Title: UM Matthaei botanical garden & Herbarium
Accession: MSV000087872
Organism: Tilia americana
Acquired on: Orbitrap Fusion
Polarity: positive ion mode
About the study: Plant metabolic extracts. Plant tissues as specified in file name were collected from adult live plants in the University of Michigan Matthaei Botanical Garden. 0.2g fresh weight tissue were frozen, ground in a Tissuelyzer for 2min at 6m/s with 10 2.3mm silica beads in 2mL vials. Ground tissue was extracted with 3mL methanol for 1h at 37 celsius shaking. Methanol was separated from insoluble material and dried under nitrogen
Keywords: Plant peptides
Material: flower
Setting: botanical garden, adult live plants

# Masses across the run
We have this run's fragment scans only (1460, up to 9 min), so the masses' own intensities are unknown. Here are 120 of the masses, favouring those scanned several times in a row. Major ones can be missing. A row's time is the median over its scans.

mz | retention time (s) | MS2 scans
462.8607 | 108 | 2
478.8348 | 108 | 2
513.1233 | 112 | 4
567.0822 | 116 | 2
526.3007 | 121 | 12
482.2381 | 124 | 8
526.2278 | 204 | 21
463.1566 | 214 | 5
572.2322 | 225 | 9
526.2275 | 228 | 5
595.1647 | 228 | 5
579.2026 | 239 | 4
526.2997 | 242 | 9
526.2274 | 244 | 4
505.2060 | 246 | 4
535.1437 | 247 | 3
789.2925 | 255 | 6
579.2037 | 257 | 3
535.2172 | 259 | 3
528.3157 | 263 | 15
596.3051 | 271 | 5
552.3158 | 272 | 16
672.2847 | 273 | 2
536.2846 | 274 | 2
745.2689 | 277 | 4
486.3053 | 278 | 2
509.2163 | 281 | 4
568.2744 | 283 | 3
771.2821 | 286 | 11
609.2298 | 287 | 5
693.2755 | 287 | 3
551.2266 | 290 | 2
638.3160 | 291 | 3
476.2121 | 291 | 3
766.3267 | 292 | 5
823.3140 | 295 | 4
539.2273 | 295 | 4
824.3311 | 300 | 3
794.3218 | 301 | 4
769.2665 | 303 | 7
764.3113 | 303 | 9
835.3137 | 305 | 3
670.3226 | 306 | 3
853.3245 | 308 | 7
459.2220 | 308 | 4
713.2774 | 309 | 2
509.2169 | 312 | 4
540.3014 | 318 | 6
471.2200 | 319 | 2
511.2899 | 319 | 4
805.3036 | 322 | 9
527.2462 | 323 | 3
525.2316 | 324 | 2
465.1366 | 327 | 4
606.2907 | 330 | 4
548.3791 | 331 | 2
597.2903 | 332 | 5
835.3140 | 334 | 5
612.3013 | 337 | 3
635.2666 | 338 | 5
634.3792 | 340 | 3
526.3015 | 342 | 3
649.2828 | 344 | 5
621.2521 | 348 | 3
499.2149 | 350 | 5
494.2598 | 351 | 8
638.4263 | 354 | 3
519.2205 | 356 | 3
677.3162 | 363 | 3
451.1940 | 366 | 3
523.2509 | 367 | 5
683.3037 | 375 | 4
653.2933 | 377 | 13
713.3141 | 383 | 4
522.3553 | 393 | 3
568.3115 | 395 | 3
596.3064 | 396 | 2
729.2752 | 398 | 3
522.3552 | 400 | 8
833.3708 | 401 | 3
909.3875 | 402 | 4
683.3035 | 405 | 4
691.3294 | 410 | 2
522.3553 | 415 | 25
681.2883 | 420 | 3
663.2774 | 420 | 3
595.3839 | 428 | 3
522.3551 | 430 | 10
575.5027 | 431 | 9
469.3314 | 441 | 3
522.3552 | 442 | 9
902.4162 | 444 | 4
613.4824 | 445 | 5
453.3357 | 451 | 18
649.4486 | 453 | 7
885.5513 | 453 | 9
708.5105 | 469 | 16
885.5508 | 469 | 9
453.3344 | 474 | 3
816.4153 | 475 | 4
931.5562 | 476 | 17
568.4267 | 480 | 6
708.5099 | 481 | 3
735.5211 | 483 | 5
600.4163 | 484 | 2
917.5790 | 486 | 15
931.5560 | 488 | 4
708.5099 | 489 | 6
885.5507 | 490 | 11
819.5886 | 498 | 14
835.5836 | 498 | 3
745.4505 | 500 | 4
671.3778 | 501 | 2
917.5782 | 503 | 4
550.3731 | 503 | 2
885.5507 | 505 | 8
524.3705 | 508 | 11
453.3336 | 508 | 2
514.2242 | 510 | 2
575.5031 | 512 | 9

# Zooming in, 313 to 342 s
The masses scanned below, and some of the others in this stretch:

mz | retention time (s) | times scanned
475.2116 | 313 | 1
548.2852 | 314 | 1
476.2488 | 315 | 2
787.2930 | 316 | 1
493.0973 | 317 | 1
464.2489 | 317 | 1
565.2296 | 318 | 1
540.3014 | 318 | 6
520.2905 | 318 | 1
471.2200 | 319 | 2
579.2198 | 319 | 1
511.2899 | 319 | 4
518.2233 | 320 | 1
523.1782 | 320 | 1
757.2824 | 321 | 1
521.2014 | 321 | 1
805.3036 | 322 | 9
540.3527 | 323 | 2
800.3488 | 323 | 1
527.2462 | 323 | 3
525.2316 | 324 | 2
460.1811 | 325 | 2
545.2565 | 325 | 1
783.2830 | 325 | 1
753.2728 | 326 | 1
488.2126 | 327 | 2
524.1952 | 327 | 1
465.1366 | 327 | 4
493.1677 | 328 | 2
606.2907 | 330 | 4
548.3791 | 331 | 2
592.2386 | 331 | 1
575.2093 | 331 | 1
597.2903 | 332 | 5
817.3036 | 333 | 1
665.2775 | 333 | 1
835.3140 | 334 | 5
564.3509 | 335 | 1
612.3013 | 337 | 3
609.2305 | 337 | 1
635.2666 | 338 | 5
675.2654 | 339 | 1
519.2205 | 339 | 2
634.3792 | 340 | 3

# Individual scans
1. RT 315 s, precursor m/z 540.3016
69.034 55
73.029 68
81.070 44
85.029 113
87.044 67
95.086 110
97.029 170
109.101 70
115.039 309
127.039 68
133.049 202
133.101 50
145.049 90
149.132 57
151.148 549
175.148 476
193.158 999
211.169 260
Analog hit: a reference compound | CC(C=CC1(O)C(C)CC(=O)CC1(C)C)OC1OC(COC2OCC(O)C(O)C2O)C(O)C(O)C1O | [M+NH4]+ | delta +2.0157 | +H2. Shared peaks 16, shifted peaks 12. Likely C24H42O12, observed as [M+NH4]+. The scaffold is a hypothesis.
Assigned peaks:
  211.169 C13H23O2+
  193.158 C13H21O+
  175.148 C13H19+
  151.148 C11H19+
  149.132 C11H17+
  133.101 C10H13+
  133.049 C5H9O4+
  115.039 C5H7O3+
  109.101 C8H13+
  97.029 C5H5O2+
  95.086 C7H11+
  87.044 C4H7O2+
  85.029 C4H5O2+
  81.070 C6H9+
  69.034 C4H5O+

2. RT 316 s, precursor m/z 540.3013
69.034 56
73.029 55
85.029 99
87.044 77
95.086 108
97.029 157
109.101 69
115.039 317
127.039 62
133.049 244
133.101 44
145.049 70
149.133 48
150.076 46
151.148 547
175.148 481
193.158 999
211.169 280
Ion C24H46NO12+, likely [M+NH4]+ of C24H42O12; structure open. (p = 0.98).
Assigned peaks:
  211.169 C13H23O2+
  193.158 C13H21O+
  175.148 C13H19+
  151.148 C11H19+
  150.076 C5H12NO4+
  149.133 C11H17+
  145.049 C6H9O4+
  133.101 C10H13+
  133.049 C5H9O4+
  127.039 C6H7O3+
  115.039 C5H7O3+
  109.101 C8H13+
  97.029 C5H5O2+
  95.086 C7H11+
  87.044 C4H7O2+
  85.029 C4H5O2+
  73.029 C3H5O2+
  69.034 C4H5O+

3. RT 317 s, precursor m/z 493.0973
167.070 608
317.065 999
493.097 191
Best ion formula, uncertain: C22H21O13+. (p = 0.83).
Assigned peaks:
  493.097 precursor
  317.065 C16H13O7+
  167.070 C9H11O3+

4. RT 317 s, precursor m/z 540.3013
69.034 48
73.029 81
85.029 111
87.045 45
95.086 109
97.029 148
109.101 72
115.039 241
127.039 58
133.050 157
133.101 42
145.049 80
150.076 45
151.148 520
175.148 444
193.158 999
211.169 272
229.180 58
Ion C24H46NO12+, likely [M+NH4]+ of C24H42O12; structure open. (p = 0.98).
Assigned peaks:
  229.180 C13H25O3+
  211.169 C13H23O2+
  193.158 C13H21O+
  175.148 C13H19+
  151.148 C11H19+
  150.076 C5H12NO4+
  145.049 C6H9O4+
  133.101 C10H13+
  133.050 C5H9O4+
  127.039 C6H7O3+
  115.039 C5H7O3+
  109.101 C8H13+
  97.029 C5H5O2+
  95.086 C7H11+
  87.045 C4H7O2+
  85.029 C4H5O2+
  73.029 C3H5O2+
  69.034 C4H5O+

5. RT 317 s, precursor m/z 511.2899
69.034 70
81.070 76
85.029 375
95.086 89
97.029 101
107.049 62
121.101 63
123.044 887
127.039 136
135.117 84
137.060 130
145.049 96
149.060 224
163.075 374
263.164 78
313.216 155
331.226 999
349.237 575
The ion is C27H43O9+. (p = 0.93).
Assigned peaks:
  349.237 C21H33O4+
  331.226 C21H31O3+
  313.216 C21H29O2+
  263.164 C16H23O3+
  163.075 C10H11O2+
  149.060 C9H9O2+
  145.049 C6H9O4+
  137.060 C8H9O2+
  135.117 C10H15+
  127.039 C6H7O3+
  123.044 C7H7O2+
  121.101 C9H13+
  107.049 C7H7O+
  97.029 C5H5O2+
  95.086 C7H11+
  85.029 C4H5O2+
  81.070 C6H9+
  69.034 C4H5O+

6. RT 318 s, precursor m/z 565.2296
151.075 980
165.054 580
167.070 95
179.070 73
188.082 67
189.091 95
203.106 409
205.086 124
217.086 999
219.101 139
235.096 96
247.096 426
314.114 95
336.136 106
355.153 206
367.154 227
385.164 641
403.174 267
Tentative formulas, best first: C28H37O12+, score 0.51. Top candidate: [M+H]+ of C28H36O12. Assuming C28H37O12+: fragment formulas: 403.174 C22H27O7+, 385.164 C22H25O6+, 367.154 C22H23O5+, 355.153 C21H23O5+, 247.096 C14H15O4+, 235.096 C13H15O4+, 219.101 C13H15O3+, 217.086 C13H13O3+, 205.086 C12H13O3+, 203.106 C13H15O2+, 189.091 C12H13O2+, 179.070 C10H11O3+, 167.070 C9H11O3+, 165.054 C9H9O3+, 151.075 C9H11O2+.

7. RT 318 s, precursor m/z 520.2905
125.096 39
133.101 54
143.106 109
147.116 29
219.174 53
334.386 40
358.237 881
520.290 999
Best ion formula, uncertain: C28H42NO8+. (p = 0.50).
Assigned peaks:
  520.290 precursor
  358.237 C22H32NO3+
  219.174 C15H23O+
  143.106 C8H15O2+
  133.101 C10H13+
  125.096 C8H13O+

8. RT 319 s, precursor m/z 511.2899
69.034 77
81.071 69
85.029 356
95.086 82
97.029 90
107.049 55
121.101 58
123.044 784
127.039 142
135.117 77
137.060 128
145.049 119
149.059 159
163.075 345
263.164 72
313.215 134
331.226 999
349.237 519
The ion is C27H43O9+. (p = 0.93).
Assigned peaks:
  349.237 C21H33O4+
  331.226 C21H31O3+
  313.215 C21H29O2+
  263.164 C16H23O3+
  163.075 C10H11O2+
  149.059 C9H9O2+
  145.049 C6H9O4+
  137.060 C8H9O2+
  135.117 C10H15+
  127.039 C6H7O3+
  123.044 C7H7O2+
  121.101 C9H13+
  107.049 C7H7O+
  97.029 C5H5O2+
  95.086 C7H11+
  85.029 C4H5O2+
  81.071 C6H9+
  69.034 C4H5O+

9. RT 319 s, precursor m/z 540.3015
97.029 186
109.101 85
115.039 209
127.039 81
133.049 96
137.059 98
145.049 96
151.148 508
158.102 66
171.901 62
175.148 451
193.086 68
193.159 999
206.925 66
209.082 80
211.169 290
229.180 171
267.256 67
Ion C24H46NO12+, likely [M+NH4]+ of C24H42O12; structure open. (p = 0.94).
Assigned peaks:
  229.180 C13H25O3+
  211.169 C13H23O2+
  193.159 C13H21O+
  193.086 C11H13O3+
  175.148 C13H19+
  151.148 C11H19+
  145.049 C6H9O4+
  137.059 C8H9O2+
  133.049 C5H9O4+
  127.039 C6H7O3+
  115.039 C5H7O3+
  109.101 C8H13+
  97.029 C5H5O2+

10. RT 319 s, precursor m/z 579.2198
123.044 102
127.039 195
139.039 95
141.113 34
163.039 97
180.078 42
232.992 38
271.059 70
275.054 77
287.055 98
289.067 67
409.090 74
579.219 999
Best ion formula, uncertain: C30H36NaO10+. (p = 0.51).
Assigned peaks:
  579.219 precursor
  289.067 C13H14NaO6+
  287.055 C15H11O6+
  275.054 C12H12NaO6+
  232.992 C7H5O9+
  180.078 C10H12O3+•
  163.039 C9H7O3+
  139.039 C7H7O3+
  127.039 C6H7O3+
  123.044 C7H7O2+

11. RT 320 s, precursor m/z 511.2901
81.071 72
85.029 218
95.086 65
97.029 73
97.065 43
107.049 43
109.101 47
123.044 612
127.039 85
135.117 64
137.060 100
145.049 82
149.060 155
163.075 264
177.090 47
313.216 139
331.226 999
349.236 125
The ion is C27H43O9+. (p = 0.93).
Assigned peaks:
  349.236 C21H33O4+
  331.226 C21H31O3+
  313.216 C21H29O2+
  177.090 C11H13O2+
  163.075 C10H11O2+
  149.060 C9H9O2+
  145.049 C6H9O4+
  137.060 C8H9O2+
  135.117 C10H15+
  127.039 C6H7O3+
  123.044 C7H7O2+
  109.101 C8H13+
  107.049 C7H7O+
  97.065 C6H9O+
  97.029 C5H5O2+
  95.086 C7H11+
  85.029 C4H5O2+
  81.071 C6H9+

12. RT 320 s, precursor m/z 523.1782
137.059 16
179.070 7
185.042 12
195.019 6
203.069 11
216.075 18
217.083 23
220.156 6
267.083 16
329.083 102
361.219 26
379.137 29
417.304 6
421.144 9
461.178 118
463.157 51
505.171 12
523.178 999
Ion C23H32NaO12+, likely [M+Na]+ of C23H32O12; structure open. (p = 0.98). Class: Saccharolipids.
Candidates for C23H32O12 [M+Na]+, with the chance of each:
  CC=Cc1cc(OC)c(OC2OC(COC(=O)CC(C)(O)CC(=O)O)C(O)C(O)C2O)c(OC)c1 (in silico), p=17%
  none of these, p=83%
Assigned peaks:
  523.178 precursor
  505.171 C23H30NaO11+
  463.157 C21H28NaO10+
  461.178 C22H30NaO9+
  379.137 C17H24NaO8+
  329.083 C12H18NaO9+
  267.083 C11H16NaO6+
  216.075 C11H13NaO3+•
  203.069 C12H11O3+
  185.042 C6H10NaO5+
  179.070 C10H11O3+
  137.059 C8H9O2+

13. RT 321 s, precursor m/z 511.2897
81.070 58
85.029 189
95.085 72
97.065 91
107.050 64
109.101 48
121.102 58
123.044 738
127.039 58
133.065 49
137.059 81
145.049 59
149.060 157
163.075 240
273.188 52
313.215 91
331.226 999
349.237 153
The ion is C27H43O9+. (p = 0.93).
Assigned peaks:
  349.237 C21H33O4+
  331.226 C21H31O3+
  313.215 C21H29O2+
  163.075 C10H11O2+
  149.060 C9H9O2+
  145.049 C6H9O4+
  137.059 C8H9O2+
  133.065 C9H9O+
  127.039 C6H7O3+
  123.044 C7H7O2+
  121.102 C9H13+
  109.101 C8H13+
  107.050 C7H7O+
  97.065 C6H9O+
  95.085 C7H11+
  85.029 C4H5O2+
  81.070 C6H9+

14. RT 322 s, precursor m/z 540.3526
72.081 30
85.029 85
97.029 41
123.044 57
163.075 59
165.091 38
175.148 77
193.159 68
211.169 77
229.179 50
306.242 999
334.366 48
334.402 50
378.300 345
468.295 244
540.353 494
Mass differences fit C6H10O5 to 378.300. Tentative formulas, best first: C29H50NO8+, score 0.77. Assuming C29H50NO8+: fragment formulas: 468.295 C25H42NO7+, 378.300 C23H40NO3+, 306.242 C19H32NO2+, 229.179 C13H25O3+, 211.169 C13H23O2+, 193.159 C13H21O+, 175.148 C13H19+, 163.075 C10H11O2+, 123.044 C7H7O2+, 97.029 C5H5O2+, 85.029 C4H5O2+.

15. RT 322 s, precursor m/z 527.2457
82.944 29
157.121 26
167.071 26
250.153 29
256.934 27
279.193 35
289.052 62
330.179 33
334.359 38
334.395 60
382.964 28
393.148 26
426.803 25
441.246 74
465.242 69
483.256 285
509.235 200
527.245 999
The ion is C24H40NaO11+. (p = 0.93).
Assigned peaks:
  527.245 precursor
  509.235 C24H38NaO10+
  483.256 C23H40NaO9+
  441.246 C21H38NaO8+
  330.179 C18H27NaO4+•
  289.052 C9H14NaO9+
  279.193 C15H28NaO3+
  167.071 C9H11O3+

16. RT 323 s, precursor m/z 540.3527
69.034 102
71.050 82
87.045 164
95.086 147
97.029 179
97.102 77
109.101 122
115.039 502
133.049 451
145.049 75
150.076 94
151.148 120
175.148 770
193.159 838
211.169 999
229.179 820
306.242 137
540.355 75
Best ion formula, uncertain: C29H50NO8+. (p = 0.59).
Assigned peaks:
  540.355 precursor
  306.242 C19H32NO2+
  229.179 C13H25O3+
  211.169 C13H23O2+
  193.159 C13H21O+
  175.148 C13H19+
  151.148 C11H19+
  150.076 C5H12NO4+
  145.049 C6H9O4+
  133.049 C5H9O4+
  115.039 C5H7O3+
  109.101 C8H13+
  97.102 C7H13+
  97.029 C5H5O2+
  95.086 C7H11+
  87.045 C4H7O2+
  71.050 C4H7O+
  69.034 C4H5O+

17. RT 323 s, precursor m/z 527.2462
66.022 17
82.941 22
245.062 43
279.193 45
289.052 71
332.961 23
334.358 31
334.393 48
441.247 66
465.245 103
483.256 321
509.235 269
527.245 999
Ion C24H40NaO11+, likely [M+Na]+ of C24H40O11; structure open. (p = 0.73).
Assigned peaks:
  527.245 precursor
  509.235 C24H38NaO10+
  483.256 C23H40NaO9+
  465.245 C23H38NaO8+
  441.247 C21H38NaO8+
  289.052 C9H14NaO9+
  279.193 C15H28NaO3+

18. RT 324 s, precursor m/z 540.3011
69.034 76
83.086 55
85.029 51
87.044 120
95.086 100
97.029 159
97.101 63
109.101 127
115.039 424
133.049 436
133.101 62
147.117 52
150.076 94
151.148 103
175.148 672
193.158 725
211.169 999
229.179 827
Ion C24H46NO12+, likely [M+NH4]+ of C24H42O12; structure open. (p = 0.96).
Assigned peaks:
  229.179 C13H25O3+
  211.169 C13H23O2+
  193.158 C13H21O+
  175.148 C13H19+
  151.148 C11H19+
  150.076 C5H12NO4+
  147.117 C11H15+
  133.101 C10H13+
  133.049 C5H9O4+
  115.039 C5H7O3+
  109.101 C8H13+
  97.101 C7H13+
  97.029 C5H5O2+
  95.086 C7H11+
  87.044 C4H7O2+
  85.029 C4H5O2+
  83.086 C6H11+
  69.034 C4H5O+

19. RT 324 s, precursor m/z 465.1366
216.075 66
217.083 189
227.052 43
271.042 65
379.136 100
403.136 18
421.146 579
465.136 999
Ion C20H26NaO11+, likely [M+Na]+ of C20H26O11; structure open. (p = 0.97).
Candidates for C20H26O11 [M+Na]+, with the chance of each:
  CC=Cc1cc(OC)c(OC2OC(COC(=O)CC(=O)O)C(O)C(O)C2O)c(OC)c1 (in silico), p=18%
  none of these, p=82%
Assigned peaks:
  465.136 precursor
  421.146 C19H26NaO9+
  379.136 C17H24NaO8+
  271.042 C9H12NaO8+
  227.052 C8H12NaO6+
  217.083 C11H14NaO3+
  216.075 C11H13NaO3+•

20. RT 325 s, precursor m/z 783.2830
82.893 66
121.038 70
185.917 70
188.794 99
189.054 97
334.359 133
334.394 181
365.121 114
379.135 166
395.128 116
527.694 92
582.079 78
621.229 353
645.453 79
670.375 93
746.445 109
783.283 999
Best ion formula, uncertain: C38H48NaO16+.

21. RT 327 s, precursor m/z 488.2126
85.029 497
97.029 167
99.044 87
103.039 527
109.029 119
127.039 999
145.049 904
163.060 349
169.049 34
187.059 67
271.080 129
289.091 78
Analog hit: 2-(hydroxymethyl)-6-[[3,4,5-trihydroxy-6-(4-prop-2-enylphenoxy)oxan-2-yl]methoxy]oxane-3,4,5-triol | C=CCc1ccc(OC2OC(COC3OC(CO)C(O)C(O)C3O)C(O)C(O)C2O)cc1 | [M+NH4]+ | delta +12.0000 | +C. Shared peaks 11, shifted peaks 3. Ion C22H34NO11+, neutral C22H30O11. Treat the relationship as a lead only.
Assigned peaks:
  289.091 C12H17O8+
  271.080 C12H15O7+
  163.060 C6H11O5+
  145.049 C6H9O4+
  127.039 C6H7O3+
  109.029 C6H5O2+
  103.039 C4H7O3+
  99.044 C5H7O2+
  97.029 C5H5O2+
  85.029 C4H5O2+

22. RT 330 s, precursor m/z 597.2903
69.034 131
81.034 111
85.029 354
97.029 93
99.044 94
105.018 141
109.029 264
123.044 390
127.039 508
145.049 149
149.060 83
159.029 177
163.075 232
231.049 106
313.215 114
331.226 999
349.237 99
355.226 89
Ion C30H45O12+, likely [M+H]+ of C30H44O12; structure open. (p = 0.95).
Assigned peaks:
  355.226 C23H31O3+
  349.237 C21H33O4+
  331.226 C21H31O3+
  313.215 C21H29O2+
  231.049 C9H11O7+
  163.075 C10H11O2+
  159.029 C6H7O5+
  149.060 C9H9O2+
  145.049 C6H9O4+
  127.039 C6H7O3+
  123.044 C7H7O2+
  109.029 C6H5O2+
  105.018 C3H5O4+
  99.044 C5H7O2+
  97.029 C5H5O2+
  85.029 C4H5O2+
  81.034 C5H5O+
  69.034 C4H5O+

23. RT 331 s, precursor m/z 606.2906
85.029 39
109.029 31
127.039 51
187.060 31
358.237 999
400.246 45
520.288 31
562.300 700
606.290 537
Best ion formula, uncertain: C31H44NO11+. (p = 0.63).
Assigned peaks:
  606.290 precursor
  562.300 C30H44NO9+
  358.237 C22H32NO3+
  127.039 C6H7O3+

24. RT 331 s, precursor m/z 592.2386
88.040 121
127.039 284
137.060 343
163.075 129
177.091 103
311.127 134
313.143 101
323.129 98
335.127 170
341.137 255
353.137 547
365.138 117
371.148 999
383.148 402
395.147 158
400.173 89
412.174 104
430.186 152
Ion C29H38NO12+, likely [M+H]+ of C29H37NO12; structure open. (p = 0.74).
Assigned peaks:
  430.186 C23H28NO7+
  412.174 C23H26NO6+
  383.148 C22H23O6+
  371.148 C21H23O6+
  365.138 C22H21O5+
  353.137 C21H21O5+
  341.137 C20H21O5+
  335.127 C21H19O4+
  323.129 C20H19O4+
  313.143 C19H21O4+
  311.127 C19H19O4+
  177.091 C11H13O2+
  163.075 C10H11O2+
  137.060 C8H9O2+
  127.039 C6H7O3+
  88.040 C3H6NO2+

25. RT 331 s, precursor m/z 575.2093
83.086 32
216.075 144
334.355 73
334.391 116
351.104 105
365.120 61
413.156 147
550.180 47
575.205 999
Mass differences fit C6H10O5 to 413.156. By mass alone: 83.086 C6H11+.

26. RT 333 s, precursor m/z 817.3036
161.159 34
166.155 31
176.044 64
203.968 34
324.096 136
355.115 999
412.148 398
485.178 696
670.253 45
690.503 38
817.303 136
Best ion formula, uncertain: C42H50NaO15+. This ion alone may not settle the call. (p = 0.71).
Assigned peaks:
  817.303 precursor
  485.178 C24H30NaO9+
  412.148 C21H25NaO7+•
  355.115 C18H20NaO6+
  324.096 C17H17NaO5+•

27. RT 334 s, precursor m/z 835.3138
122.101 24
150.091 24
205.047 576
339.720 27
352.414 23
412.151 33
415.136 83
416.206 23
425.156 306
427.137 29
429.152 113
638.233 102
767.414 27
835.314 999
Ion C42H52NaO16+, likely [M+Na]+ of C42H52O16; structure open. (p = 0.76).
Candidates for C42H52O16 [M+Na]+, with the chance of each:
  COc1cc(C(O)C(CO)Oc2c(OC)cc(C(O)C(CO)Oc3c(OC)cc(C4Oc5c(OC)cc(CCCO)cc5C4CO)cc3OC)cc2OC)ccc1O (in silico), p=20%
  none of these, p=80%
Assigned peaks:
  835.314 precursor
  638.233 C32H39NaO12+•
  429.152 C21H26NaO8+
  427.137 C21H24NaO8+
  425.156 C22H26NaO7+
  415.136 C20H24NaO8+
  205.047 C9H10NaO4+

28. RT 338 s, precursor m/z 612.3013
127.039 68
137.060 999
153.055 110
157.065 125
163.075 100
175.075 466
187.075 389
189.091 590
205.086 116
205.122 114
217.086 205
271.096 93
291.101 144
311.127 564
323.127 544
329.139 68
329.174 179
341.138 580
Ion C30H46NO12+, likely [M+NH4]+ of C30H42O12; structure open. (p = 0.87).
Candidates for C30H42O12 [M+NH4]+, with the chance of each:
  CCCCOC(c1ccc(O)c(OC)c1)C1COC(c2ccc(O)c(OC)c2)C1COC1OC(CO)C(O)C(O)C1O, p=34%
  CCCCOC(c1ccc(O)c(OC)c1)C1COC(c2ccc(OC3OC(CO)C(O)C(O)C3O)c(OC)c2)C1CO (in silico), p=5%
  none of these, p=61%
Assigned peaks:
  329.174 C20H25O4+
  329.139 C19H21O5+
  323.127 C20H19O4+
  311.127 C19H19O4+
  291.101 C19H15O3+
  271.096 C16H15O4+
  217.086 C13H13O3+
  205.122 C13H17O2+
  205.086 C12H13O3+
  189.091 C12H13O2+
  187.075 C12H11O2+
  175.075 C11H11O2+
  163.075 C10H11O2+
  157.065 C11H9O+
  153.055 C8H9O3+
  137.060 C8H9O2+
  127.039 C6H7O3+

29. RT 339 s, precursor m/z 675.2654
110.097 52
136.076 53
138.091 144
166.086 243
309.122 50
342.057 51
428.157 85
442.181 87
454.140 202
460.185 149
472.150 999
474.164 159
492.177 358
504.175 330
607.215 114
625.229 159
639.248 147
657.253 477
Ion C35H39N4O10+, likely [M+H]+ of C35H38N4O10; structure open. (p = 0.99).
Assigned peaks:
  657.253 C35H37N4O9+
  639.248 C35H35N4O8+
  625.229 C34H33N4O8+
  607.215 C31H33N3O10+•
  492.177 C26H26N3O7+
  472.150 C26H22N3O6+
  454.140 C26H20N3O5+
  442.181 C19H28N3O9+
  428.157 C19H26NO10+
  309.122 C18H17N2O3+
  166.086 C9H12NO2+
  138.091 C8H12NO+
  136.076 C8H10NO+
  110.097 C7H12N+

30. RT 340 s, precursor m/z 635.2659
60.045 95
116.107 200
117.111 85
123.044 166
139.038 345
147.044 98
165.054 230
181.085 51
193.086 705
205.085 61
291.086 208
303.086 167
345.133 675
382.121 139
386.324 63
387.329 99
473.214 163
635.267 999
Ion C30H44NaO13+, likely [M+Na]+ of C30H44O13; structure open. This scan alone may not settle the call. (p = 0.90).
Assigned peaks:
  635.267 precursor
  473.214 C24H34NaO8+
  303.086 C16H15O6+
  291.086 C15H15O6+
  205.085 C12H13O3+
  193.086 C11H13O3+
  165.054 C9H9O3+
  147.044 C9H7O2+
  139.038 C7H7O3+
  123.044 C7H7O2+

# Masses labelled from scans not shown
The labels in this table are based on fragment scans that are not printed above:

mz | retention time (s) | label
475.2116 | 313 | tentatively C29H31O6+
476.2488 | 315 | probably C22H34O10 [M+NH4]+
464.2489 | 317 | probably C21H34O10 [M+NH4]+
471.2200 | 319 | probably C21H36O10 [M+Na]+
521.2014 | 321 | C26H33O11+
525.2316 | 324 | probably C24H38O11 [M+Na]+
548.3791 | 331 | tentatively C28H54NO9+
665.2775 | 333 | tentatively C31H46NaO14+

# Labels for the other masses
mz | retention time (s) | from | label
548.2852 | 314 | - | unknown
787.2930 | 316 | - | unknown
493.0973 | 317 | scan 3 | tentatively C22H21O13+
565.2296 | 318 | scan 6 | unknown
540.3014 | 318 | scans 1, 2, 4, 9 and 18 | probably C24H42O12 [M+NH4]+
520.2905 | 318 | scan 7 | tentatively C28H42NO8+
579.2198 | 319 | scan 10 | tentatively C30H36NaO10+
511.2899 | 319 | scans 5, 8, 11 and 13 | C27H43O9+
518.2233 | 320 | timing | probably [M+NH4]+ of the molecule that gives 523.1782 (C23H32O12)
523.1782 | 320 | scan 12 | probably C23H32O12 [M+Na]+
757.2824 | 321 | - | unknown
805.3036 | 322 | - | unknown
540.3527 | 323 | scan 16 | tentatively C29H50NO8+
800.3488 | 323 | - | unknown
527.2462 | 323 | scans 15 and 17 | probably C24H40O11 [M+Na]+
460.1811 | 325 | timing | probably [M+NH4]+ of the molecule that gives 465.1366 (C20H26O11)
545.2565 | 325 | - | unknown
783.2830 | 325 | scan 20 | tentatively C38H48NaO16+
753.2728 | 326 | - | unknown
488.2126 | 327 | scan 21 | probably C22H30O11 [M+NH4]+
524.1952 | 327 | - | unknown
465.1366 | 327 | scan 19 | probably C20H26O11 [M+Na]+
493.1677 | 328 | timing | probably [M+Na]+ of the molecule that gives 488.2126 (C22H30O11)
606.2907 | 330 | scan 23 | tentatively C31H44NO11+
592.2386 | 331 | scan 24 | probably C29H37NO12 [M+H]+
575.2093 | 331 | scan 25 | unknown
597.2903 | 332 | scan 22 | probably C30H44O12 [M+H]+
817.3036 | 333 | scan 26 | tentatively C42H50NaO15+
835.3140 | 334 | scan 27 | probably C42H52O16 [M+Na]+
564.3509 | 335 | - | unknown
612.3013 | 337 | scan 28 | probably C30H42O12 [M+NH4]+
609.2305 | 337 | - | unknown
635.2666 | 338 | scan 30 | probably C30H44O13 [M+Na]+
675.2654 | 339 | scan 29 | probably C35H38N4O10 [M+H]+
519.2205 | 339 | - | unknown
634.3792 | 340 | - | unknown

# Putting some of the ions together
- At 320 s, 2 masses probably come from one molecule, C23H32O12: 523.1782 [M+Na]+ and 518.2233 [M+NH4]+.
- At 327 s, 2 masses probably come from one molecule, C22H30O11: 488.2126 [M+NH4]+ and 493.1677 [M+Na]+.
- At 327 s, 2 masses probably come from one molecule, C20H26O11: 465.1366 [M+Na]+ and 460.1811 [M+NH4]+.